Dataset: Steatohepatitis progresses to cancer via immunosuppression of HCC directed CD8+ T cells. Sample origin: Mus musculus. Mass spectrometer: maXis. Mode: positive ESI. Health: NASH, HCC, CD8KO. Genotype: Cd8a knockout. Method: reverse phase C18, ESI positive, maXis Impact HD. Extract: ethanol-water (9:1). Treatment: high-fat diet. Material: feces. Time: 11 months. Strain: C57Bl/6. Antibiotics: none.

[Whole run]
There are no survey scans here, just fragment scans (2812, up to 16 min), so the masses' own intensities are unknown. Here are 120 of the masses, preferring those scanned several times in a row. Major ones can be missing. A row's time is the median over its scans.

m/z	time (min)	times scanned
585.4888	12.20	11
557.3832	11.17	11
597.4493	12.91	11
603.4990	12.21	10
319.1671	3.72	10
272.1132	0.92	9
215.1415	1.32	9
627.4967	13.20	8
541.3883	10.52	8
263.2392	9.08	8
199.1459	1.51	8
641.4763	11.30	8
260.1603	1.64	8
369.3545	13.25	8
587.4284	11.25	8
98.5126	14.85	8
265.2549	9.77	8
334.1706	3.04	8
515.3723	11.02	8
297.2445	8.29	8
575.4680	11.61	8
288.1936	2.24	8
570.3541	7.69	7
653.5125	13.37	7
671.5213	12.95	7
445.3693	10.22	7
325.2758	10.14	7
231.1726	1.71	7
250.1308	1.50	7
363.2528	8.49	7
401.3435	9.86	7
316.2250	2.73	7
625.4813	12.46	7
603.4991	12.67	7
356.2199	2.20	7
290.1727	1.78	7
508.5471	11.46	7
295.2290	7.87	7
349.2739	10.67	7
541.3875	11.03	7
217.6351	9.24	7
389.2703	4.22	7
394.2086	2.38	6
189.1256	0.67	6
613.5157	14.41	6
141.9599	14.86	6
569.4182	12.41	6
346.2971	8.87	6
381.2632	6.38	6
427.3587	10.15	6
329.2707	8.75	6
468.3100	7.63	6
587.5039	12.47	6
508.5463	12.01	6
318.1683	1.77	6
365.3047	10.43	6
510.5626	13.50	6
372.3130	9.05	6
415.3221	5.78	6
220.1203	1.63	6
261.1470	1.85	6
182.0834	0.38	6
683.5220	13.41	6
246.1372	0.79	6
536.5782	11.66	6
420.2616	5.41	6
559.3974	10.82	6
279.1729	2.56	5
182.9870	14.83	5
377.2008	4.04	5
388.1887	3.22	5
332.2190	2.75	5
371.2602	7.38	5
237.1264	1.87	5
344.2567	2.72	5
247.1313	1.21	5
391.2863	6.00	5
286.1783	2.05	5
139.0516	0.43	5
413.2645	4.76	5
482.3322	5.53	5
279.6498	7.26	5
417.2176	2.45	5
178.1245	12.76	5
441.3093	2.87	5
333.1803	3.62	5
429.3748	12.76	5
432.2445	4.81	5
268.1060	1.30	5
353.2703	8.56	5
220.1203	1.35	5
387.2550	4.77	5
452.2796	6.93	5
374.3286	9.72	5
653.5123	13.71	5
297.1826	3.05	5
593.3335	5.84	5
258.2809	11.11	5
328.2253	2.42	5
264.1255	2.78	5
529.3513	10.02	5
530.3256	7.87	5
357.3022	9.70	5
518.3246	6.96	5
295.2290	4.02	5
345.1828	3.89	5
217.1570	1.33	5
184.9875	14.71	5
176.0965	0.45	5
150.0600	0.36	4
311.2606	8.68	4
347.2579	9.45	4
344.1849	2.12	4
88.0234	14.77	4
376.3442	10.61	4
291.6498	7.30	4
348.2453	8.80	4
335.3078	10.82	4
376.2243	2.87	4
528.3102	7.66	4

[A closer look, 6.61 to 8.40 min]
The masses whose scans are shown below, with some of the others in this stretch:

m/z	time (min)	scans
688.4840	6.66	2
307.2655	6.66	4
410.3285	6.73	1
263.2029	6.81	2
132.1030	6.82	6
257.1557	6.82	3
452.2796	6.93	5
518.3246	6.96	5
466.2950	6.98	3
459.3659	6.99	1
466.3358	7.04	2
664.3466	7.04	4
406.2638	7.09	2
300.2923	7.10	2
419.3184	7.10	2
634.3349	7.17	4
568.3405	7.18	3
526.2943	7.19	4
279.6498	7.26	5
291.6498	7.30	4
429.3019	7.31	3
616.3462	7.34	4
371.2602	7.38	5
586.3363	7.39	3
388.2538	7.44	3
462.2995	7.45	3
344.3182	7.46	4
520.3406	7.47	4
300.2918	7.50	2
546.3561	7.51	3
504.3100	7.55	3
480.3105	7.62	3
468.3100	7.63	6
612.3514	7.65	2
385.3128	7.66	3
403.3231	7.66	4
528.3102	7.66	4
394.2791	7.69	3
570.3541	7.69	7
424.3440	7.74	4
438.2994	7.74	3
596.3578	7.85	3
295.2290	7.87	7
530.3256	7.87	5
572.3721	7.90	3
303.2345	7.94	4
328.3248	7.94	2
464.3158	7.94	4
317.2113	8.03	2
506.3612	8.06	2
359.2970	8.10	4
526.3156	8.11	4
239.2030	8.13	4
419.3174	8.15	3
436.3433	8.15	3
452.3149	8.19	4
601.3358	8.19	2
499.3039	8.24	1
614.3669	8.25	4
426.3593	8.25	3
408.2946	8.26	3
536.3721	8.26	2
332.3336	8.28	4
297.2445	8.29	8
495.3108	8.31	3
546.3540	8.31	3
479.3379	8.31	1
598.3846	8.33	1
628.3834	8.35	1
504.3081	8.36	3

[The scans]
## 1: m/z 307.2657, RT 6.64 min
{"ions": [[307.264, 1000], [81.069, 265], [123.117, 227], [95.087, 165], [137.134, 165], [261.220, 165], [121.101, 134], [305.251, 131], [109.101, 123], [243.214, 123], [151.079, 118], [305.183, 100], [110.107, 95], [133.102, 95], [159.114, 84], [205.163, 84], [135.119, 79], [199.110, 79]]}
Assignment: Ion formula C20H35O2+; adduct and structure open.

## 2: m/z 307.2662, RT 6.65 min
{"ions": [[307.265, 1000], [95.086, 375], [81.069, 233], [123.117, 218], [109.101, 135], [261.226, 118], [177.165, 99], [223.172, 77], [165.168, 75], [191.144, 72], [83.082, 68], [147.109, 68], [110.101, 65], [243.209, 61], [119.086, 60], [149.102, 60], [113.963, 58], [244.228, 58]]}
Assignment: Ion formula C20H35O2+; adduct and structure open.
Peak formulas, by exact mass:
- 307.265 C20H35O2+ (precursor)
- 261.226 C18H29O+ loss of C2H6O
- 223.172 C14H23O2+ loss of C6H12
- 191.144 C13H19O+
- 177.165 C13H21+
- 123.117 C9H15+
- 119.086 C9H11+
- 109.101 C8H13+
- 95.086 C7H11+
- 81.069 C6H9+

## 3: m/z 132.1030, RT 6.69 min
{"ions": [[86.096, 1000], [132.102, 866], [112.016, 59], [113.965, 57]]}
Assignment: Ion C6H14NO2+, likely [M+H]+ of C6H13NO2; structure open.
Peak formulas, by exact mass:
- 132.102 C6H14NO2+ (precursor)
- 86.096 C5H12N+ loss of CH2O2

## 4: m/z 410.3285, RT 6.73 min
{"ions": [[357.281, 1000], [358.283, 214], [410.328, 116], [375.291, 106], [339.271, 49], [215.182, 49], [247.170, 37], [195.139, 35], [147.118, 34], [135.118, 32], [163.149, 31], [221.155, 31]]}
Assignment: Deoxycholic acid, C24H40O4, [M+NH4]+, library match (level 2). SMILES CC(CCC(=O)O)C1CCC2C3CCC4CC(O)CCC4(C)C3CC(O)C12C.
Peak formulas, by exact mass:
- 410.328 C24H44NO4+ (precursor)
- 375.291 C24H39O3+ loss of H2O + NH3
- 357.281 C24H37O2+ loss of 2 H2O + NH3
- 339.271 C24H35O+
- 221.155 C14H21O2+
- 215.182 C16H23+
- 195.139 C12H19O2+
- 163.149 C12H19+
- 147.118 C11H15+
- 135.118 C10H15+

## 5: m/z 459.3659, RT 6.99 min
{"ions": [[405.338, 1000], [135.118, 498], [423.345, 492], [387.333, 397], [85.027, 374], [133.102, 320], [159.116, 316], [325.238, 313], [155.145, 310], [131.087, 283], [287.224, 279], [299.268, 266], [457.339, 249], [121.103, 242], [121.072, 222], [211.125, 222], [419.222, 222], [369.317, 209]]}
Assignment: Neutral losses: 2 H2O to 423.345, 3 H2O to 405.338. By mass alone: 135.118 C10H15+, 121.103 C9H13+.

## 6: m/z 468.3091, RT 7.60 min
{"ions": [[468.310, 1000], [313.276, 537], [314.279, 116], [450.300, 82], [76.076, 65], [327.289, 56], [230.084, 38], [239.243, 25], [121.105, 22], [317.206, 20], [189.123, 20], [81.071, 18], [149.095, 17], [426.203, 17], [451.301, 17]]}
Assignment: Ion formula C22H47NO7P+; adduct and structure open.
Peak formulas, by exact mass:
- 468.310 C22H47NO7P+ (precursor)
- 450.300 C22H45NO6P+ loss of H2O
- 327.289 C20H39O3+
- 313.276 C19H37O3+
- 76.076 C3H10NO+

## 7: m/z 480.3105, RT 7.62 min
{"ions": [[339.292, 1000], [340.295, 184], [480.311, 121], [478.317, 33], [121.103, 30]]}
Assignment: Level 3: LPE 18:1 | C23H46NO7P | [M+H]+.
Peak formulas, by exact mass:
- 480.311 C23H47NO7P+ (precursor)
- 339.292 C21H39O3+

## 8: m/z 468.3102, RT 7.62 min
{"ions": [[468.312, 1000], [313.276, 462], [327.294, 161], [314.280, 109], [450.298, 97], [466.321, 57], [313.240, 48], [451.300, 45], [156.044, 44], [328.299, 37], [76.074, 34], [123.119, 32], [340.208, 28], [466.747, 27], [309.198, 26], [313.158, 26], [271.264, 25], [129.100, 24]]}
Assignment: [M+H]+ of LPE 17:0, C22H46NO7P (rule-based lipid annotation). Branching and the place of the chain on the backbone are not determined.
Peak formulas, by exact mass:
- 468.312 C22H47NO7P+ (precursor)
- 450.298 C22H45NO6P+ loss of H2O
- 327.294 C20H39O3+
- 313.276 C19H37O3+
- 313.240 C18H33O4+
- 271.264 C17H35O2+
- 156.044 C3H11NO4P+
- 123.119 C9H15+

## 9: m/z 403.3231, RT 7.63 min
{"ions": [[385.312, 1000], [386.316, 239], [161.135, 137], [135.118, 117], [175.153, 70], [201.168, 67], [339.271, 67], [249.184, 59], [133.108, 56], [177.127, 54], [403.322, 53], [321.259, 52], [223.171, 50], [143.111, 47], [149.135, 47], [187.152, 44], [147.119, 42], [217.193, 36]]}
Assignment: Ion formula C26H43O3+; adduct and structure open. Class: Steroids and steroid derivatives.
Peak formulas, by exact mass:
- 403.322 C26H43O3+ (precursor)
- 385.312 C26H41O2+ loss of H2O
- 339.271 C24H35O+
- 321.259 C24H33+
- 249.184 C16H25O2+
- 223.171 C14H23O2+
- 161.135 C12H17+
- 149.135 C11H17+
- 147.119 C11H15+
- 135.118 C10H15+

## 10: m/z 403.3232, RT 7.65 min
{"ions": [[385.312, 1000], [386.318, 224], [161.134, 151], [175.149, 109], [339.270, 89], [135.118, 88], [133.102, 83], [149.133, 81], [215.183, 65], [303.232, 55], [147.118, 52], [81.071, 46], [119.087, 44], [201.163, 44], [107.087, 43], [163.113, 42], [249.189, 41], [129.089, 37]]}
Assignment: Ion formula C26H43O3+; adduct and structure open.
Peak formulas, by exact mass:
- 385.312 C26H41O2+ loss of H2O
- 339.270 C24H35O+
- 303.232 C20H31O2+
- 249.189 C16H25O2+
- 215.183 C16H23+
- 201.163 C15H21+
- 175.149 C13H19+
- 163.113 C11H15O+
- 161.134 C12H17+
- 149.133 C11H17+
- 147.118 C11H15+
- 135.118 C10H15+
- 133.102 C10H13+
- 119.087 C9H11+
- 107.087 C8H11+
- 81.071 C6H9+

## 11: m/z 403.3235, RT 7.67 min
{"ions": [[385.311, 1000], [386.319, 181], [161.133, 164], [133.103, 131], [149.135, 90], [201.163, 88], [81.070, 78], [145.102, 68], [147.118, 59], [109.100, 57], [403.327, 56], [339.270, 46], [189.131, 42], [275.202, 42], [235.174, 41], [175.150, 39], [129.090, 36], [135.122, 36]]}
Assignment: Ion formula C26H43O3+; adduct and structure open.
Peak formulas, by exact mass:
- 403.327 C26H43O3+ (precursor)
- 385.311 C26H41O2+ loss of H2O
- 339.270 C24H35O+
- 275.202 C18H27O2+
- 189.131 C13H17O+
- 161.133 C12H17+
- 149.135 C11H17+
- 147.118 C11H15+
- 145.102 C11H13+
- 133.103 C10H13+
- 109.100 C8H13+
- 81.070 C6H9+

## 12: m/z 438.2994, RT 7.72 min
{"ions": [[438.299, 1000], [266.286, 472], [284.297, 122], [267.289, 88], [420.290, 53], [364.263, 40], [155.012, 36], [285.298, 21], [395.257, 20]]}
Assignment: C21H44NO6P, [M+H]+: LPE O-16:1 or an isomer (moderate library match).
Peak formulas, by exact mass:
- 438.299 C21H45NO6P+ (precursor)
- 420.290 C21H43NO5P+ loss of H2O
- 364.263 C18H39NO4P+ loss of C3H6O2
- 284.297 C18H38NO+
- 266.286 C18H36N+
- 155.012 C3H8O5P+

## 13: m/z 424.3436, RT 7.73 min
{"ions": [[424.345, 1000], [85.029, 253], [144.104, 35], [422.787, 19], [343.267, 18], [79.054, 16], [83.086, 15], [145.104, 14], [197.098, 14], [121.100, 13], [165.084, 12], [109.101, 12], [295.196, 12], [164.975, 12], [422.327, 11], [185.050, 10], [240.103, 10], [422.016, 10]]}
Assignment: Ion formula C25H46NO4+; adduct and structure open.
Peak formulas, by exact mass:
- 424.345 C25H46NO4+ (precursor)
- 343.267 C23H35O2+
- 295.196 C17H27O4+
- 197.098 C14H13O+
- 145.104 C11H13+
- 144.104 C7H14NO2+
- 109.101 C8H13+
- 85.029 C4H5O2+
- 83.086 C6H11+
- 79.054 C6H7+

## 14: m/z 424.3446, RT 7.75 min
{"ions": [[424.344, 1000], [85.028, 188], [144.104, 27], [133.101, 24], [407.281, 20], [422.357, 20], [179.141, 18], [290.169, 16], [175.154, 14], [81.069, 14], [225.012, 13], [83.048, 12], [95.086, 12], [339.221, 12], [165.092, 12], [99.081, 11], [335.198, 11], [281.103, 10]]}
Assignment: Ion formula C25H46NO4+; adduct and structure open.
Peak formulas, by exact mass:
- 424.344 C25H46NO4+ (precursor)
- 165.092 C10H13O2+
- 144.104 C7H14NO2+
- 133.101 C10H13+
- 99.081 C6H11O+
- 95.086 C7H11+
- 85.028 C4H5O2+
- 83.048 C5H7O+
- 81.069 C6H9+

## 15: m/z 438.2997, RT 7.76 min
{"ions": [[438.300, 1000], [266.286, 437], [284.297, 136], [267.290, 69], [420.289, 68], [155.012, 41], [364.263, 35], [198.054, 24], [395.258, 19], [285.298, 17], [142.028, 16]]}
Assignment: LPE O-16:1, C21H44NO6P, [M+H]+ (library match).
Peak formulas, by exact mass:
- 438.300 C21H45NO6P+ (precursor)
- 420.289 C21H43NO5P+ loss of H2O
- 284.297 C18H38NO+
- 266.286 C18H36N+
- 198.054 C5H13NO5P+
- 142.028 C2H9NO4P+

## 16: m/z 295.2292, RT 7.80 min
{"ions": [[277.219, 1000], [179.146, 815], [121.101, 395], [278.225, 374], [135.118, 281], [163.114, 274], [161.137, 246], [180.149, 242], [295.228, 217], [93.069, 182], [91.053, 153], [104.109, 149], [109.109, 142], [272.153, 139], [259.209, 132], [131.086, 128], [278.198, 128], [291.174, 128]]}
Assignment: Ion formula C18H31O3+; adduct and structure open.
Peak formulas, by exact mass:
- 295.228 C18H31O3+ (precursor)
- 277.219 C18H29O2+ loss of H2O
- 259.209 C18H27O+ loss of 2 H2O
- 179.146 C12H19O+
- 163.114 C11H15O+
- 135.118 C10H15+
- 131.086 C10H11+
- 121.101 C9H13+

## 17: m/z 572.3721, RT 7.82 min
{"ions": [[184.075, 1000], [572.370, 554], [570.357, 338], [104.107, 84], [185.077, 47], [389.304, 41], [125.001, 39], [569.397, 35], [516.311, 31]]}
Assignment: LPC 22:4, C30H54NO7P, [M+H]+; lysophosphatidylcholine by its class-specific fragments.
Peak formulas, by exact mass:
- 572.370 C30H55NO7P+ (precursor)
- 184.075 C5H15NO4P+
- 104.107 C5H14NO+

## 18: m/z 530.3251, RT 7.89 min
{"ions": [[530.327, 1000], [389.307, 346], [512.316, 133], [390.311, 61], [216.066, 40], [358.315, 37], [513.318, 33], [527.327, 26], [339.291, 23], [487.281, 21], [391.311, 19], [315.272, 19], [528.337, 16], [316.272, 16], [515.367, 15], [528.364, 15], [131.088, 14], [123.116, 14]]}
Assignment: [M+H]+ of LPE 22:4, C27H48NO7P.
Peak formulas, by exact mass:
- 530.327 C27H49NO7P+ (precursor)
- 512.316 C27H47NO6P+ loss of H2O
- 487.281 C25H44O7P+ loss of C2H5N
- 389.307 C25H41O3+
- 358.315 C24H40NO+
- 339.291 C21H39O3+
- 315.272 C22H35O+
- 131.088 C10H11+

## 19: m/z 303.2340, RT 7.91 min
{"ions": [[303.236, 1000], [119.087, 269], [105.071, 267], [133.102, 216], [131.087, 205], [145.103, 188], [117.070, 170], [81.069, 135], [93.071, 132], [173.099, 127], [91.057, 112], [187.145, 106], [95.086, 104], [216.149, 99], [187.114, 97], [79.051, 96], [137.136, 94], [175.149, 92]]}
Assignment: Ion formula C20H31O2+; adduct and structure open.
Peak formulas, by exact mass:
- 303.236 C20H31O2+ (precursor)
- 187.114 C13H15O+
- 175.149 C13H19+
- 173.099 C12H13O+
- 145.103 C11H13+
- 133.102 C10H13+
- 131.087 C10H11+
- 119.087 C9H11+
- 117.070 C9H9+
- 105.071 C8H9+
- 95.086 C7H11+
- 93.071 C7H9+
- 91.057 C7H7+
- 81.069 C6H9+

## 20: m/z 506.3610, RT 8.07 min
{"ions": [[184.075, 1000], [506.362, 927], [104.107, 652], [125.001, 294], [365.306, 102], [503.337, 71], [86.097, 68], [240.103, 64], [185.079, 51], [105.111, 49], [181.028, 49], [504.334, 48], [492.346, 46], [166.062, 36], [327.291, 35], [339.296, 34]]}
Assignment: [M+H]+ of LPC O-18:2, C26H52NO6P.
Peak formulas, by exact mass:
- 506.362 C26H53NO6P+ (precursor)
- 492.346 C25H51NO6P+ loss of CH2
- 365.306 C23H41O3+
- 125.001 C2H6O4P+
- 104.107 C5H14NO+
- 86.097 C5H12N+

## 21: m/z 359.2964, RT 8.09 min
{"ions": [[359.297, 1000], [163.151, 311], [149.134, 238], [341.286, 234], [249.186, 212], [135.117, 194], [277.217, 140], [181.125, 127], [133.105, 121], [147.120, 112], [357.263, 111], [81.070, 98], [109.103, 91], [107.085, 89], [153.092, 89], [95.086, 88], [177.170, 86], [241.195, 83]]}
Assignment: Ion formula C24H39O2+; adduct and structure open. Class: Steroids and steroid derivatives.
Peak formulas, by exact mass:
- 359.297 C24H39O2+ (precursor)
- 341.286 C24H37O+ loss of H2O
- 277.217 C18H29O2+ loss of C6H10
- 249.186 C16H25O2+
- 241.195 C18H25+
- 181.125 C11H17O2+
- 163.151 C12H19+
- 153.092 C9H13O2+
- 149.134 C11H17+
- 147.120 C11H15+
- 135.117 C10H15+
- 109.103 C8H13+
- 107.085 C8H11+
- 95.086 C7H11+
- 81.070 C6H9+

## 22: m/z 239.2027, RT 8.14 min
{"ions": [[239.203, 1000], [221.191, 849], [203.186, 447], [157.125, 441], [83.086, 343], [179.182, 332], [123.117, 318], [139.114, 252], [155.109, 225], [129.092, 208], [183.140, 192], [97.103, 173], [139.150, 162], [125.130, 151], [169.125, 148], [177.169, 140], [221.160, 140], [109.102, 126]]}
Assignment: Ion C15H27O2+, likely [M+H]+ of C15H26O2; structure open.
Peak formulas, by exact mass:
- 239.203 C15H27O2+ (precursor)
- 221.191 C15H25O+ loss of H2O
- 183.140 C11H19O2+ loss of C4H8
- 179.182 C13H23+ loss of C2H4O2
- 169.125 C10H17O2+ loss of C5H10
- 157.125 C9H17O2+ loss of C6H10
- 155.109 C9H15O2+ loss of C6H12
- 139.150 C10H19+
- 139.114 C9H15O+
- 129.092 C7H13O2+
- 123.117 C9H15+
- 109.102 C8H13+
- 97.103 C7H13+
- 83.086 C6H11+

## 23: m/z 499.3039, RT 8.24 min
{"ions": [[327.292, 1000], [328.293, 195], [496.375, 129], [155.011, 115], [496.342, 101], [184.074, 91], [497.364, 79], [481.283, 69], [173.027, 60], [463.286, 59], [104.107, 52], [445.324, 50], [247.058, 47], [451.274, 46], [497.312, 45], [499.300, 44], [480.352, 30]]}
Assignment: Ion C23H48O9P+, likely [M+H]+ of C23H47O9P; structure open.
Peak formulas, by exact mass:
- 463.286 C23H44O7P+ loss of 2 H2O
- 327.292 C20H39O3+
- 155.011 C3H8O5P+

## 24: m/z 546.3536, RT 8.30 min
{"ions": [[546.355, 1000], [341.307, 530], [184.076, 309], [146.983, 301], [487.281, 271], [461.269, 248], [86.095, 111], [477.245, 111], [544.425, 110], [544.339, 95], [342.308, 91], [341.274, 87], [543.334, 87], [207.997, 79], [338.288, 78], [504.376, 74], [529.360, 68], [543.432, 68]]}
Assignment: A weak lead: LPC 18:0 or its isomer PC O-18:0, C26H54NO7P, [M+Na]+.
Peak formulas, by exact mass:
- 546.355 C26H54NNaO7P+ (precursor)
- 487.281 C23H45NaO7P+ loss of C3H9N
- 461.269 C21H43NaO7P+ loss of C5H11N
- 341.307 C21H41O3+

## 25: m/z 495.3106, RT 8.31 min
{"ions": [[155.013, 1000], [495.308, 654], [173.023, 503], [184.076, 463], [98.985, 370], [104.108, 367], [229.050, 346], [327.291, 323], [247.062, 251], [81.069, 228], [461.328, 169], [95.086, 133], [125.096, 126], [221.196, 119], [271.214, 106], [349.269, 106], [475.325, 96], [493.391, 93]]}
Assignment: Formula candidates: C26H43N2O7+, score 0.41. Neutral losses: H2S to 461.328. By mass alone: 104.108 C5H14NO+. Often a marker: 104.108 (choline); isomers are possible.

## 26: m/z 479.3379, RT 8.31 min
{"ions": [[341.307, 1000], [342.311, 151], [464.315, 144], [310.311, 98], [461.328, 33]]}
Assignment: Best ion formula, uncertain: C28H47O6+. This scan alone may not settle the call.
Peak formulas, by exact mass:
- 341.307 C21H41O3+

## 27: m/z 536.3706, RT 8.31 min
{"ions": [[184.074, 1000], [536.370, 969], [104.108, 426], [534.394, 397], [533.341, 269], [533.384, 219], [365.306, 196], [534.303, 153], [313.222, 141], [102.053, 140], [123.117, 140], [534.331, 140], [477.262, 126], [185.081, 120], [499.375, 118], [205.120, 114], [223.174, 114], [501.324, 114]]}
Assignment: Probably LPC 19:1, C27H54NO7P, as [M+H]+.

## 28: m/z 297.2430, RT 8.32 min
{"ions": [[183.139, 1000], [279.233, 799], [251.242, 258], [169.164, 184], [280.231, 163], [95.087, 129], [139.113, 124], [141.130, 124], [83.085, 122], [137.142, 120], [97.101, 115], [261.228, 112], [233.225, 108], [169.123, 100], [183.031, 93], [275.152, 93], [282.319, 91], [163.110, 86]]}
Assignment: Best ion formula, uncertain: C18H33O3+.
Peak formulas, by exact mass:
- 279.233 C18H31O2+ loss of H2O
- 251.242 C17H31O+ loss of CH2O2
- 183.139 C11H19O2+
- 169.123 C10H17O2+
- 141.130 C9H17O+
- 139.113 C9H15O+
- 97.101 C7H13+
- 95.087 C7H11+
- 83.085 C6H11+

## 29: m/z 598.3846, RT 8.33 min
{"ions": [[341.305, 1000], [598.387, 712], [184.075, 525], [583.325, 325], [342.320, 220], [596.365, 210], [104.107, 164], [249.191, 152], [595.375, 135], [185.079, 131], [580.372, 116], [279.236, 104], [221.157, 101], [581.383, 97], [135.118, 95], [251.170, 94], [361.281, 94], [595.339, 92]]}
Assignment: Best ion formula, uncertain: C32H57NO7P+. This scan alone may not settle the call.
Peak formulas, by exact mass:
- 598.387 C32H57NO7P+ (precursor)
- 361.281 C23H37O3+
- 342.320 C24H40N+
- 341.305 C21H41O3+
- 279.236 C18H31O2+
- 221.157 C14H21O2+
- 184.075 C5H15NO4P+
- 135.118 C10H15+
- 104.107 C5H14NO+

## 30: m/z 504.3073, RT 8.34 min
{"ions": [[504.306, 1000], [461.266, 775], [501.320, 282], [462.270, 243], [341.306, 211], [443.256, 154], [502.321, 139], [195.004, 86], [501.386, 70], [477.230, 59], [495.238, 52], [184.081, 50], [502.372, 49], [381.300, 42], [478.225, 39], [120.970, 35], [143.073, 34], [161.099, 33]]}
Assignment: Probably LPE 18:0, C23H48NO7P, as [M+Na]+.
Peak formulas, by exact mass:
- 504.306 C23H48NNaO7P+ (precursor)
- 461.266 C21H43NaO7P+ loss of C2H5N
- 443.256 C21H41NaO6P+ loss of C2H7NO
- 381.300 C21H42NaO4+
- 341.306 C21H41O3+
- 195.004 C3H9NaO6P+
- 143.073 C7H11O3+
- 120.970 C2H2O4P+

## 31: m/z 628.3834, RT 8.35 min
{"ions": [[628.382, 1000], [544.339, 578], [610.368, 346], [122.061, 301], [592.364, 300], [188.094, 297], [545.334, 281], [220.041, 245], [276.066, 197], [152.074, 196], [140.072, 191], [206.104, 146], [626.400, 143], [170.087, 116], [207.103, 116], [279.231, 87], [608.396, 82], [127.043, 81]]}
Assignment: Neutral losses: 2 H2O to 592.364.

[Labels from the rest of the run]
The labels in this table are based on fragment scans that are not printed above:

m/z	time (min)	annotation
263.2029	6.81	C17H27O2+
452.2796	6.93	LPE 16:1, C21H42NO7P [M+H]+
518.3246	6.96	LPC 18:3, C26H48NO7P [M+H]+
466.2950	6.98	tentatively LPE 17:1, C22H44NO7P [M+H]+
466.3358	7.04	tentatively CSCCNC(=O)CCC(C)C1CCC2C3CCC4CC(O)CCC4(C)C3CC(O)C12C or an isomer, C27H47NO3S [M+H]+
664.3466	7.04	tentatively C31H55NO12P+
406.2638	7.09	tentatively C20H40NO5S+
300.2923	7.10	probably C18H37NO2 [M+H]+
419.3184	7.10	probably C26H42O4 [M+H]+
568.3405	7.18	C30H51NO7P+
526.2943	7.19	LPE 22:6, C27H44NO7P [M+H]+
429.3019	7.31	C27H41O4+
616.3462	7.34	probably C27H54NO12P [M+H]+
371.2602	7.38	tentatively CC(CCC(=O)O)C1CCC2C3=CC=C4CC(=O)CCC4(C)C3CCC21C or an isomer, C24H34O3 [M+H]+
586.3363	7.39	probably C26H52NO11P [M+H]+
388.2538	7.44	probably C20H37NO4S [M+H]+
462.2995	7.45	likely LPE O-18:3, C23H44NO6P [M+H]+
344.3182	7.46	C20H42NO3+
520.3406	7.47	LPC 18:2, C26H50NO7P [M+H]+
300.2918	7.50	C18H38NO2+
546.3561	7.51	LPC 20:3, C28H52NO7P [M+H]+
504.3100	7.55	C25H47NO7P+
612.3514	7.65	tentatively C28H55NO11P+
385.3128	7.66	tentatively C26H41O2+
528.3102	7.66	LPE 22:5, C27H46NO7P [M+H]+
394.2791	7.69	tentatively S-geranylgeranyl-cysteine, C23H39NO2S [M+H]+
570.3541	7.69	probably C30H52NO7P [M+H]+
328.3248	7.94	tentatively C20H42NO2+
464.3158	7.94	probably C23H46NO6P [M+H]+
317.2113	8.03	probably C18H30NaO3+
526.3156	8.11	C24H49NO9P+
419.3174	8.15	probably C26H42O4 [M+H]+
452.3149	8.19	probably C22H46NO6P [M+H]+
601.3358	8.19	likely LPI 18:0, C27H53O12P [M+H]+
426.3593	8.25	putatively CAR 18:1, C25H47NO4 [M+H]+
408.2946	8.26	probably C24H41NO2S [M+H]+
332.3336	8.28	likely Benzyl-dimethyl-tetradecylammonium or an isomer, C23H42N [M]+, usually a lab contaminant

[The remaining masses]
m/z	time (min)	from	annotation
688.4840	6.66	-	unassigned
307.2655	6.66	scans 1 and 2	probably C20H35O2+
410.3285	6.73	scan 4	putatively Deoxycholic acid, C24H40O4 [M+NH4]+
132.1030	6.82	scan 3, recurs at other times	probably C6H13NO2 [M+H]+ (perhaps background, or a peak's tail)
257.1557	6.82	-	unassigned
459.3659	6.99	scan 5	unassigned
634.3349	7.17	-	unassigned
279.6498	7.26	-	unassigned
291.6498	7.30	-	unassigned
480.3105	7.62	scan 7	LPE 18:1, C23H46NO7P [M+H]+
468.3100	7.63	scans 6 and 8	LPE 17:0, C22H46NO7P [M+H]+
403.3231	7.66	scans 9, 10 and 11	C26H43O3+
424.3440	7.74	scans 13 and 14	C25H46NO4+
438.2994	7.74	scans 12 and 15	putatively LPE O-16:1, C21H44NO6P [M+H]+
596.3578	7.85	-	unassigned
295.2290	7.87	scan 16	C18H31O3+
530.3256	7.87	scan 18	LPE 22:4, C27H48NO7P [M+H]+
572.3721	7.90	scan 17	LPC 22:4, C30H54NO7P [M+H]+
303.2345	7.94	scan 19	C20H31O2+
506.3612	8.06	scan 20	LPC O-18:2, C26H52NO6P [M+H]+
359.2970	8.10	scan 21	C24H39O2+
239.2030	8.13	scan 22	probably C15H26O2 [M+H]+
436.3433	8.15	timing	probably [M+NH4]+ of the molecule that gives 419.3174 (C26H42O4)
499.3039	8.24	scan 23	probably C23H47O9P [M+H]+
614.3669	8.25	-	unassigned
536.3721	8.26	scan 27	likely LPC 19:1, C27H54NO7P [M+H]+
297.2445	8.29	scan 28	tentatively C18H33O3+
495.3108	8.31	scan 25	unassigned
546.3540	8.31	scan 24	tentatively LPC 18:0 or its isomer PC O-18:0, C26H54NO7P [M+Na]+
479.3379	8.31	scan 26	tentatively C28H47O6+
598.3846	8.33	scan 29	tentatively C32H57NO7P+
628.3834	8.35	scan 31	unassigned
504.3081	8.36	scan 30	likely LPE 18:0, C23H48NO7P [M+Na]+

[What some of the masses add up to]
- At 8.15 min, 2 masses probably come from one molecule, C26H42O4: 419.3174 [M+H]+ and 436.3433 [M+NH4]+.